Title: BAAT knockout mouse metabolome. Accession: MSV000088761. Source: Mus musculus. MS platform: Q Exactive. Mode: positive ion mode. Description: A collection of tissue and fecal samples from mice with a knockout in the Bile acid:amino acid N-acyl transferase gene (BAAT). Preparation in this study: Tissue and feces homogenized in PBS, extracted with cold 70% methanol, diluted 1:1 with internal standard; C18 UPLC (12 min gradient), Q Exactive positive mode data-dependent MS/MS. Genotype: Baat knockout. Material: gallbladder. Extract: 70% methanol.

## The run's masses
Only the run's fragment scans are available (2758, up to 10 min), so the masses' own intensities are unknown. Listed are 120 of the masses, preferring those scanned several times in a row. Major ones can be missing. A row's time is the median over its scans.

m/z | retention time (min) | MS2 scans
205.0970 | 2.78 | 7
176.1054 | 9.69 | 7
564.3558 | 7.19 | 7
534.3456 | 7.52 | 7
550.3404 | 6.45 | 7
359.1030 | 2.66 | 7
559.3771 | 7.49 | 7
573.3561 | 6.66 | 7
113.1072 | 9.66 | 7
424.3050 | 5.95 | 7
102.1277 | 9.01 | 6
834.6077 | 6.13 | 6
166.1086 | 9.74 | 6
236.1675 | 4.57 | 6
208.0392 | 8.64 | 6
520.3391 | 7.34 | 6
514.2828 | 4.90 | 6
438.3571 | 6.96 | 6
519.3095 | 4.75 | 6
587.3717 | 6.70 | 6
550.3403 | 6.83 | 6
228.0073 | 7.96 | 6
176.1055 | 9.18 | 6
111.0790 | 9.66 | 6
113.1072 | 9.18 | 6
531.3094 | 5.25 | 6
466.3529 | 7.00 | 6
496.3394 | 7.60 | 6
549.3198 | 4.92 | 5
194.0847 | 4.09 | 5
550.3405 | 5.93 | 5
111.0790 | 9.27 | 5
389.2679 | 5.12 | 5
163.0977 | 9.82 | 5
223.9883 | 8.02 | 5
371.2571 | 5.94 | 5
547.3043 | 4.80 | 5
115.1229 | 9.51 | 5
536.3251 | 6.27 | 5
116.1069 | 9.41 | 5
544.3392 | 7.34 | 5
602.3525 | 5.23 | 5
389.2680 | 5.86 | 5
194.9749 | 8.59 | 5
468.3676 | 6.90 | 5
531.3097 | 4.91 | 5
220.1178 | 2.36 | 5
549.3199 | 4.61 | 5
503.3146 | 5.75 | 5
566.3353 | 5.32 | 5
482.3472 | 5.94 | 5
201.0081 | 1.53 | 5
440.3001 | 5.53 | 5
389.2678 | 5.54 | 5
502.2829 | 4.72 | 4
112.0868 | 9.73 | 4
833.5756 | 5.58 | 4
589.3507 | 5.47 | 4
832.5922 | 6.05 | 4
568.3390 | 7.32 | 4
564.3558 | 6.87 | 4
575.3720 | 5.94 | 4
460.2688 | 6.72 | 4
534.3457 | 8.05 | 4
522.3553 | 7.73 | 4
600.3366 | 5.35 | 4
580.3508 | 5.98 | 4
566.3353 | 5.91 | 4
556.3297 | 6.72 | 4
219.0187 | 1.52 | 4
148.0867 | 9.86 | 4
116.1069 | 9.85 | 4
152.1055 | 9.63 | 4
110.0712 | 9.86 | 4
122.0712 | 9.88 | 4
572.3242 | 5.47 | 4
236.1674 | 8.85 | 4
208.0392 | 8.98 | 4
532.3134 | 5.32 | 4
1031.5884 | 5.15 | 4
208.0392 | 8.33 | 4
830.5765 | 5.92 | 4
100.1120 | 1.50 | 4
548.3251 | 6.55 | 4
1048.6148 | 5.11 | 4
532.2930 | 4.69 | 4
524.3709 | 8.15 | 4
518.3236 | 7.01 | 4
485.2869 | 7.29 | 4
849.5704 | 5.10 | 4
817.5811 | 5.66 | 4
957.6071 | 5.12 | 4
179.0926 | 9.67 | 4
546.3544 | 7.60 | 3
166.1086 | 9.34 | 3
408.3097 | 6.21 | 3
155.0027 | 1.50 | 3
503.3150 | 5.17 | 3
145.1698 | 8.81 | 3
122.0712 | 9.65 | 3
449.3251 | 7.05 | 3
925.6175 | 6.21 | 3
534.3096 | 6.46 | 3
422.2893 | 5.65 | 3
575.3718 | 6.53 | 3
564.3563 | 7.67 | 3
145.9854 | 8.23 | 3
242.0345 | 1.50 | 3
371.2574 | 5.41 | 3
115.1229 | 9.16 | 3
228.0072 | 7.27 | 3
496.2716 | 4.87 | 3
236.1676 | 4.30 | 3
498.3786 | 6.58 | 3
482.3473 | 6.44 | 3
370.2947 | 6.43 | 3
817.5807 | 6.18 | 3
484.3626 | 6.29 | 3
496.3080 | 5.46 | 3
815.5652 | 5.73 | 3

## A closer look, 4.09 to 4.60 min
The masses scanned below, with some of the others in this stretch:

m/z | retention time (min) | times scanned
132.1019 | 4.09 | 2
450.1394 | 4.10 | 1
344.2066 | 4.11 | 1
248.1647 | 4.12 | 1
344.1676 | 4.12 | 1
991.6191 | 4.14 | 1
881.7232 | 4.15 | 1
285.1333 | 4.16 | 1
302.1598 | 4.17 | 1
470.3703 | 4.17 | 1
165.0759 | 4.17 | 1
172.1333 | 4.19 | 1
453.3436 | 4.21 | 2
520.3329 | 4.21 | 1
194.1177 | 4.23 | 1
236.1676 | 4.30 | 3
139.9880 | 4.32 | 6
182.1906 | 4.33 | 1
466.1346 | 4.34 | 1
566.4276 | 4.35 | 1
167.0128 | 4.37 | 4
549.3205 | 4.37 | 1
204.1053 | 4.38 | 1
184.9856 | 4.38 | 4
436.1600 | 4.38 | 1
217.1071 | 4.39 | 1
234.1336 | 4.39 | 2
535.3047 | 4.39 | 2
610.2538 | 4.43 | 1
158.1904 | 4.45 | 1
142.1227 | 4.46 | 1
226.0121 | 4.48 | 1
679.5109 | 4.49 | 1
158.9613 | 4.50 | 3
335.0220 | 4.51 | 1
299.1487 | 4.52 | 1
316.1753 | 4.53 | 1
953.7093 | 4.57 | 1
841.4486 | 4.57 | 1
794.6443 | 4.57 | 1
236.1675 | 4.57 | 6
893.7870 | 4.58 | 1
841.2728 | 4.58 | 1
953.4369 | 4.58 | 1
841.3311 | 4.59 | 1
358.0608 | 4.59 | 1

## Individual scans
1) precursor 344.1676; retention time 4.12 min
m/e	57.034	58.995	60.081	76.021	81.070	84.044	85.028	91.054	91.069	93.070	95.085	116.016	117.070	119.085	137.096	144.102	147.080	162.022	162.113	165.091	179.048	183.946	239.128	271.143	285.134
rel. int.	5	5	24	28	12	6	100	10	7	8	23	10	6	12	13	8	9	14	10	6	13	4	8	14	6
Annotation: Ranked ion formulas (unconfirmed): C20H26NO2S+ 0.13. By mass alone: 162.113 C7H16NO3+, 119.085 C9H11+, 117.070 C9H9+, 95.085 C7H11+, 93.070 C7H9+, 91.054 C7H7+, 85.028 C4H5O2+, 84.044 C4H6NO+, 81.070 C6H9+, 60.081 C3H10N+. Possible markers: 85.028 (the acylcarnitine marker).

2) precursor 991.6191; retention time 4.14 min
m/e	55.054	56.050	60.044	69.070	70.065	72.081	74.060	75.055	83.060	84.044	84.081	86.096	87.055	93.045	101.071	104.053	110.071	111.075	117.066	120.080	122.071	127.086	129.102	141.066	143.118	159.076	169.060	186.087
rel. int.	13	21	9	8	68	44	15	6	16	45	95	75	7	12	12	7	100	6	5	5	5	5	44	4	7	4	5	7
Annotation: C48H83N10O12+; most likely C24H41N5O6 as [2M+H]+. No structure assigned. This ion alone may not settle the call. Estimated probability 0.79.
Annotated peaks: m/z 186.087 C7H12N3O3+; m/z 169.060 C7H9N2O3+; m/z 159.076 C6H11N2O3+; m/z 143.118 C7H15N2O+; m/z 141.066 C6H9N2O2+; m/z 129.102 C6H13N2O+; m/z 127.086 C6H11N2O+; m/z 122.071 C6H8N3+; m/z 120.080 C8H10N+; m/z 117.066 C4H9N2O2+; m/z 110.071 C5H8N3+; m/z 101.071 C4H9N2O+; m/z 93.045 C5H5N2+; m/z 87.055 C3H7N2O+; m/z 86.096 C5H12N+; m/z 84.081 C5H10N+; m/z 84.044 C4H6NO+; m/z 83.060 C4H7N2+; m/z 75.055 C2H7N2O+; m/z 74.060 C3H8NO+; m/z 72.081 C4H10N+; m/z 70.065 C4H8N+; m/z 69.070 C5H9+; m/z 60.044 C2H6NO+; m/z 56.050 C3H6N+; m/z 55.054 C4H7+

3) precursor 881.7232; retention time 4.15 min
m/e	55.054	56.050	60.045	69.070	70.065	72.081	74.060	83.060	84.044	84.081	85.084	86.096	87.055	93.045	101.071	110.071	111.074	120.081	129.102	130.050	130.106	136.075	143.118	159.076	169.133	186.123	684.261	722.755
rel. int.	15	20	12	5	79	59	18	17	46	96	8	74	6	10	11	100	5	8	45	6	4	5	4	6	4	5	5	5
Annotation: By mass alone: 159.076 C6H11N2O3+, 130.050 C5H8NO3+, 129.102 C6H13N2O+, 120.081 C8H10N+, 110.071 C5H8N3+, 101.071 C4H9N2O+, 93.045 C5H5N2+, 87.055 C3H7N2O+, 86.096 C5H12N+, 84.081 C5H10N+, 84.044 C4H6NO+, 83.060 C4H7N2+, 74.060 C3H8NO+, 72.081 C4H10N+, 70.065 C4H8N+, 60.045 C2H6NO+, 56.050 C3H6N+, 55.054 C4H7+. Possible markers: 110.071 (histidine immonium), 86.096 (leucine or isoleucine immonium), 84.081 (lysine or pipecolate immonium).

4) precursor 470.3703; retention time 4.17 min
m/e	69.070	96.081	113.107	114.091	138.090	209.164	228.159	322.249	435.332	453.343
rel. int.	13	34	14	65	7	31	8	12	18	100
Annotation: Tentatively O=C1CCCCCNC(=O)CCCCCNC(=O)CCCCCNC(=O)CCCCCN1 (C24H44N4O4, [M+NH4]+). Estimated probability 0.61.
Annotated peaks: m/z 453.343 C24H45N4O4+ (loss of NH3); m/z 435.332 C24H43N4O3+ (loss of H2O + NH3); m/z 322.249 C18H32N3O2+; m/z 228.159 C12H22NO3+; m/z 209.164 C12H21N2O+; m/z 114.091 C6H12NO+; m/z 113.107 C6H13N2+; m/z 96.081 C6H10N+; m/z 69.070 C5H9+
Candidates for C24H44N4O4 [M+NH4]+, with the chance of each: O=C1CCCCCNC(=O)CCCCCNC(=O)CCCCCNC(=O)CCCCCN1 61%; something else 39%

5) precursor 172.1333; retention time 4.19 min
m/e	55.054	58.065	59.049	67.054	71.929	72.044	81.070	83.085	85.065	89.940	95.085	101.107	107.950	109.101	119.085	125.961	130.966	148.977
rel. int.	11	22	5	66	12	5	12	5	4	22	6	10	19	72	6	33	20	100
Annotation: Ion formula C9H18NO2+; adduct and structure open. Some main peaks are unassigned, so the spectrum may be mixed.

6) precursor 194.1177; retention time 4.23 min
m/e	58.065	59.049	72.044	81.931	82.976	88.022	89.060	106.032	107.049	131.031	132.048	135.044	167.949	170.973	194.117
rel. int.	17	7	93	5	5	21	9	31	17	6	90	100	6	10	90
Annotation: C11H16NO2+; most likely C11H15NO2 as [M+H]+. No structure assigned. This scan alone may not settle the call. Estimated probability 0.73.
Annotated peaks: m/z 194.117 C11H16NO2+ (precursor); m/z 135.044 C8H7O2+ (loss of C3H9N); m/z 107.049 C7H7O+ (loss of C4H9NO); m/z 72.044 C3H6NO+; m/z 59.049 C3H7O+; m/z 58.065 C3H8N+

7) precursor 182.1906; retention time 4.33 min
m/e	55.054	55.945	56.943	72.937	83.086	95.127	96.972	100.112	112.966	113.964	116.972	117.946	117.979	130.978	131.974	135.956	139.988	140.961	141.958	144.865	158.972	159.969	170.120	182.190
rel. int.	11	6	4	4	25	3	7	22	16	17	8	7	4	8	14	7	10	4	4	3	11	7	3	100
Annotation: Reads as inorganic or metal-containing ion. Estimated probability 0.80.

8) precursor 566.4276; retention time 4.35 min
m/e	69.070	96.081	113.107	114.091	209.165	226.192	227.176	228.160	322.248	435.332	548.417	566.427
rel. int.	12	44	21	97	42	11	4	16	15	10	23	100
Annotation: Tentative composition C30H56N5O5+. Estimated probability 0.59. Likely class: Lactams.
Annotated peaks: m/z 566.427 C30H56N5O5+ (precursor); m/z 548.417 C30H54N5O4+ (loss of H2O); m/z 435.332 C24H43N4O3+; m/z 322.248 C18H32N3O2+; m/z 228.160 C12H22NO3+; m/z 227.176 C12H23N2O2+; m/z 226.192 C12H24N3O+; m/z 209.165 C12H21N2O+; m/z 114.091 C6H12NO+; m/z 113.107 C6H13N2+; m/z 96.081 C6H10N+; m/z 69.070 C5H9+
Candidates for C30H55N5O5 [M+H]+, with the chance of each: O=C1CCCCCNC(=O)CCCCCNC(=O)CCCCCNC(=O)CCCCCNC(=O)CCCCCN1 48%; something else 52%

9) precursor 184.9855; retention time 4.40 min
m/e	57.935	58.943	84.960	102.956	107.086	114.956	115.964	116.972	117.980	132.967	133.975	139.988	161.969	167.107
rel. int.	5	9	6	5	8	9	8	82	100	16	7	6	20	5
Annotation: Reads as inorganic or metal-containing ion. Estimated probability 0.80.

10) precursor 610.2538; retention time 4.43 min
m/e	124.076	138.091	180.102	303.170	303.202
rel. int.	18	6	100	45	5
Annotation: Ranked ion formulas (unconfirmed): C35H36N3O7+ 0.11. By mass alone: 138.091 C8H12NO+, 124.076 C7H10NO+.

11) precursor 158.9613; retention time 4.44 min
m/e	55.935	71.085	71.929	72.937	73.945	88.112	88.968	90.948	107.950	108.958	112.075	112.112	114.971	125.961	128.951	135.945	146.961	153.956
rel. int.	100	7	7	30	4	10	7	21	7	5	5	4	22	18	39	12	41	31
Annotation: Reads as salt cluster ion. Estimated probability 0.80.

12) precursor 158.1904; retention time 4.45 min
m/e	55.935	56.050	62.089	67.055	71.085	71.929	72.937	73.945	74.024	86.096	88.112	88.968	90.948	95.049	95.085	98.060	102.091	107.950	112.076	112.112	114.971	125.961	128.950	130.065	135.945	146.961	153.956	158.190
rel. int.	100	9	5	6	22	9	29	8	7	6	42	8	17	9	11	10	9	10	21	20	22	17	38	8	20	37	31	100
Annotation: Tentative composition C10H24N+. Some main peaks are unassigned, so the spectrum may be mixed.

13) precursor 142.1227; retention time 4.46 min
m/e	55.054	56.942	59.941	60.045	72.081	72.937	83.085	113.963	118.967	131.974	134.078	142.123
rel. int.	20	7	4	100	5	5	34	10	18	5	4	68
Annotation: C8H16NO+; most likely C8H15NO as [M+H]+. No structure assigned. Estimated probability 0.85.
Annotated peaks: m/z 142.123 C8H16NO+ (precursor); m/z 83.085 C6H11+ (loss of C2H5NO); m/z 72.081 C4H10N+ (loss of C4H6O); m/z 60.045 C2H6NO+ (loss of C6H10); m/z 55.054 C4H7+ (loss of C4H9NO)
Candidates for C8H15NO [M+H]+, with the chance of each: N-Cyclohexylacetamide, CC(=O)NC1CCCCC1 49%; something else 51%

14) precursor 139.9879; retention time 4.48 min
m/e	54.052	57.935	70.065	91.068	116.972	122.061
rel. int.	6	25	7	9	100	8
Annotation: Reads as inorganic or metal-containing ion. This scan alone may not settle the call. Estimated probability 0.78.

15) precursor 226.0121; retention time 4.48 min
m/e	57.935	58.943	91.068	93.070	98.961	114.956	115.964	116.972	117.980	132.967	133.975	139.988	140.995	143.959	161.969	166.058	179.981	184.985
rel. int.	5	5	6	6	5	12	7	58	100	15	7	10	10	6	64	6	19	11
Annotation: Reads as inorganic or metal-containing ion. Estimated probability 0.80.

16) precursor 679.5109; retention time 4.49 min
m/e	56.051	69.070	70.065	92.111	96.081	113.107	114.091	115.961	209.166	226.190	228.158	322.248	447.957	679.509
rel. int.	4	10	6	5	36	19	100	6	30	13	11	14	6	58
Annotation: [M+H]+ of C36H66N6O6, probably O=C1CCCCCNC(=O)CCCCCNC(=O)CCCCCNC(=O)CCCCCNC(=O)CCCCCNC(=O)CCCCCN1. Estimated probability 0.72. Likely class: Lactams.
Annotated peaks: m/z 679.509 C36H67N6O6+ (precursor); m/z 322.248 C18H32N3O2+; m/z 228.158 C12H22NO3+; m/z 226.190 C12H24N3O+; m/z 209.166 C12H21N2O+; m/z 114.091 C6H12NO+; m/z 113.107 C6H13N2+; m/z 96.081 C6H10N+; m/z 70.065 C4H8N+; m/z 69.070 C5H9+
Candidates for C36H66N6O6 [M+H]+, with the chance of each: O=C1CCCCCNC(=O)CCCCCNC(=O)CCCCCNC(=O)CCCCCNC(=O)CCCCCNC(=O)CCCCCN1 72%; something else 28%

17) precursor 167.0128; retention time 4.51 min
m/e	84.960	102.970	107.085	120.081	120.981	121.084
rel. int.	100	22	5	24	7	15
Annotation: Reads as calcium adduct ion (CaC5H7N2O2+). Estimated probability 0.86.

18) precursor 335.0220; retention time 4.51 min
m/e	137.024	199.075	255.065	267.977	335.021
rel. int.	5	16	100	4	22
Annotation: C15H11O7S+; most likely C15H10O7S as [M+H]+. No structure assigned. This scan alone may not settle the call. Estimated probability 0.93.
Annotated peaks: m/z 335.021 C15H11O7S+ (precursor); m/z 255.065 C15H11O4+ (loss of SO3); m/z 199.075 C13H11O2+; m/z 137.024 C7H5O3+

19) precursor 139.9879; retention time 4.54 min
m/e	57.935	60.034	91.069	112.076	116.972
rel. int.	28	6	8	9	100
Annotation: Reads as inorganic or metal-containing ion. This scan alone may not settle the call. Estimated probability 0.78.

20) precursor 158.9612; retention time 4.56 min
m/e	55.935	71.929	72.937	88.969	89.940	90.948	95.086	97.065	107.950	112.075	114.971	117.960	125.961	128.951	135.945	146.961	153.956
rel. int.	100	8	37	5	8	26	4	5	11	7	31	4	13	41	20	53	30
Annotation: Reads as inorganic or metal-containing ion. Estimated probability 0.80.

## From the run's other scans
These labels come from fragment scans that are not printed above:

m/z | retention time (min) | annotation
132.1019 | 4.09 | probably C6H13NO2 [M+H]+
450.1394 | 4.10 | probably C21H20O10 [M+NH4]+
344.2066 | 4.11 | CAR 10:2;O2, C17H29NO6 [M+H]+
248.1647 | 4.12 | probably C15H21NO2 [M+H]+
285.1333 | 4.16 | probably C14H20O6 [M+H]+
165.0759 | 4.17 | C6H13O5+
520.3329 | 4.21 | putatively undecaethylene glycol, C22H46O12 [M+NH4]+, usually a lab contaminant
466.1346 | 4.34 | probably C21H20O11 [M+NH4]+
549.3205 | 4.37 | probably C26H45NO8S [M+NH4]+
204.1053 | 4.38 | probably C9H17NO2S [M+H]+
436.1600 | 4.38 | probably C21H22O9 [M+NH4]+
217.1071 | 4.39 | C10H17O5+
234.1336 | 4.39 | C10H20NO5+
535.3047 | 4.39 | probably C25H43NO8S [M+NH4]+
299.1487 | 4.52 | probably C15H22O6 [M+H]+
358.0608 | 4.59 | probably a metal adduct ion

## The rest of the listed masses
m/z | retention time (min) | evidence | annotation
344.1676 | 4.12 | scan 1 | unassigned
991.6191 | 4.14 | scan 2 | probably C24H41N5O6 [2M+H]+
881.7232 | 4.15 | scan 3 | unassigned
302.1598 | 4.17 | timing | probably [M+NH4]+ of the molecule that gives 285.1333 (C14H20O6)
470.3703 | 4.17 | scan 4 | tentatively O=C1CCCCCNC(=O)CCCCCNC(=O)CCCCCNC(=O)CCCCCN1, C24H44N4O4 [M+NH4]+, usually a lab contaminant
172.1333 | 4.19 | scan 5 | probably C9H18NO2+ (the spectrum may be mixed)
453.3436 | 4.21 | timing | probably [M+H]+ of the molecule that gives 470.3703 (tentatively O=C1CCCCCNC(=O)CCCCCNC(=O)CCCCCNC(=O)CCCCCN1), usually a lab contaminant
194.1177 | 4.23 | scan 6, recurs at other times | probably C11H15NO2 [M+H]+ (perhaps background, or a peak's tail)
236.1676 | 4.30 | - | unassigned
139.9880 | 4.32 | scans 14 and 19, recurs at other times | probably an inorganic or metal-containing ion (perhaps background, or a peak's tail)
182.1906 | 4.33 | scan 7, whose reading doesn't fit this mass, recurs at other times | unassigned (perhaps background, or a peak's tail)
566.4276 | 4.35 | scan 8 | tentatively C30H56N5O5+
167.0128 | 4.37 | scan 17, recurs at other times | probably a calcium adduct ion (perhaps background, or a peak's tail)
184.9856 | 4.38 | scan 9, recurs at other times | probably an inorganic or metal-containing ion (perhaps background, or a peak's tail)
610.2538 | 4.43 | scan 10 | unassigned
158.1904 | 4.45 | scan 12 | tentatively C10H24N+ (the spectrum may be mixed)
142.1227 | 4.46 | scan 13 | probably C8H15NO [M+H]+
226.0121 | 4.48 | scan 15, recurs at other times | probably an inorganic or metal-containing ion (perhaps background, or a peak's tail)
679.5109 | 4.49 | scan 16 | likely O=C1CCCCCNC(=O)CCCCCNC(=O)CCCCCNC(=O)CCCCCNC(=O)CCCCCNC(=O)CCCCCN1, C36H66N6O6 [M+H]+, usually a lab contaminant
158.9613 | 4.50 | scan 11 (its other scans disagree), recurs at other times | probably a salt cluster ion (perhaps background, or a peak's tail)
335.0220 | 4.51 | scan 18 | probably C15H10O7S [M+H]+
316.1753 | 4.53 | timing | probably [M+NH4]+ of the molecule that gives 299.1487 (C15H22O6)
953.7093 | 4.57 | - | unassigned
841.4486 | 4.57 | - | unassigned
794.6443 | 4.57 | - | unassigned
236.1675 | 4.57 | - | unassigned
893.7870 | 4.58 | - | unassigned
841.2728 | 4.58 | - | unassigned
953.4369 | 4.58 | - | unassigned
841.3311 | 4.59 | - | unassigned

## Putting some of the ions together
- At 4.16 min, 2 masses probably come from one molecule, C14H20O6: 285.1333 [M+H]+ and 302.1598 [M+NH4]+.
- At 4.17 min, 2 masses probably come from one molecule, tentatively O=C1CCCCCNC(=O)CCCCCNC(=O)CCCCCNC(=O)CCCCCN1 (C24H44N4O4), usually a lab contaminant: 470.3703 [M+NH4]+ and 453.3436 [M+H]+.
- At 4.52 min, 2 masses probably come from one molecule, C15H22O6: 299.1487 [M+H]+ and 316.1753 [M+NH4]+.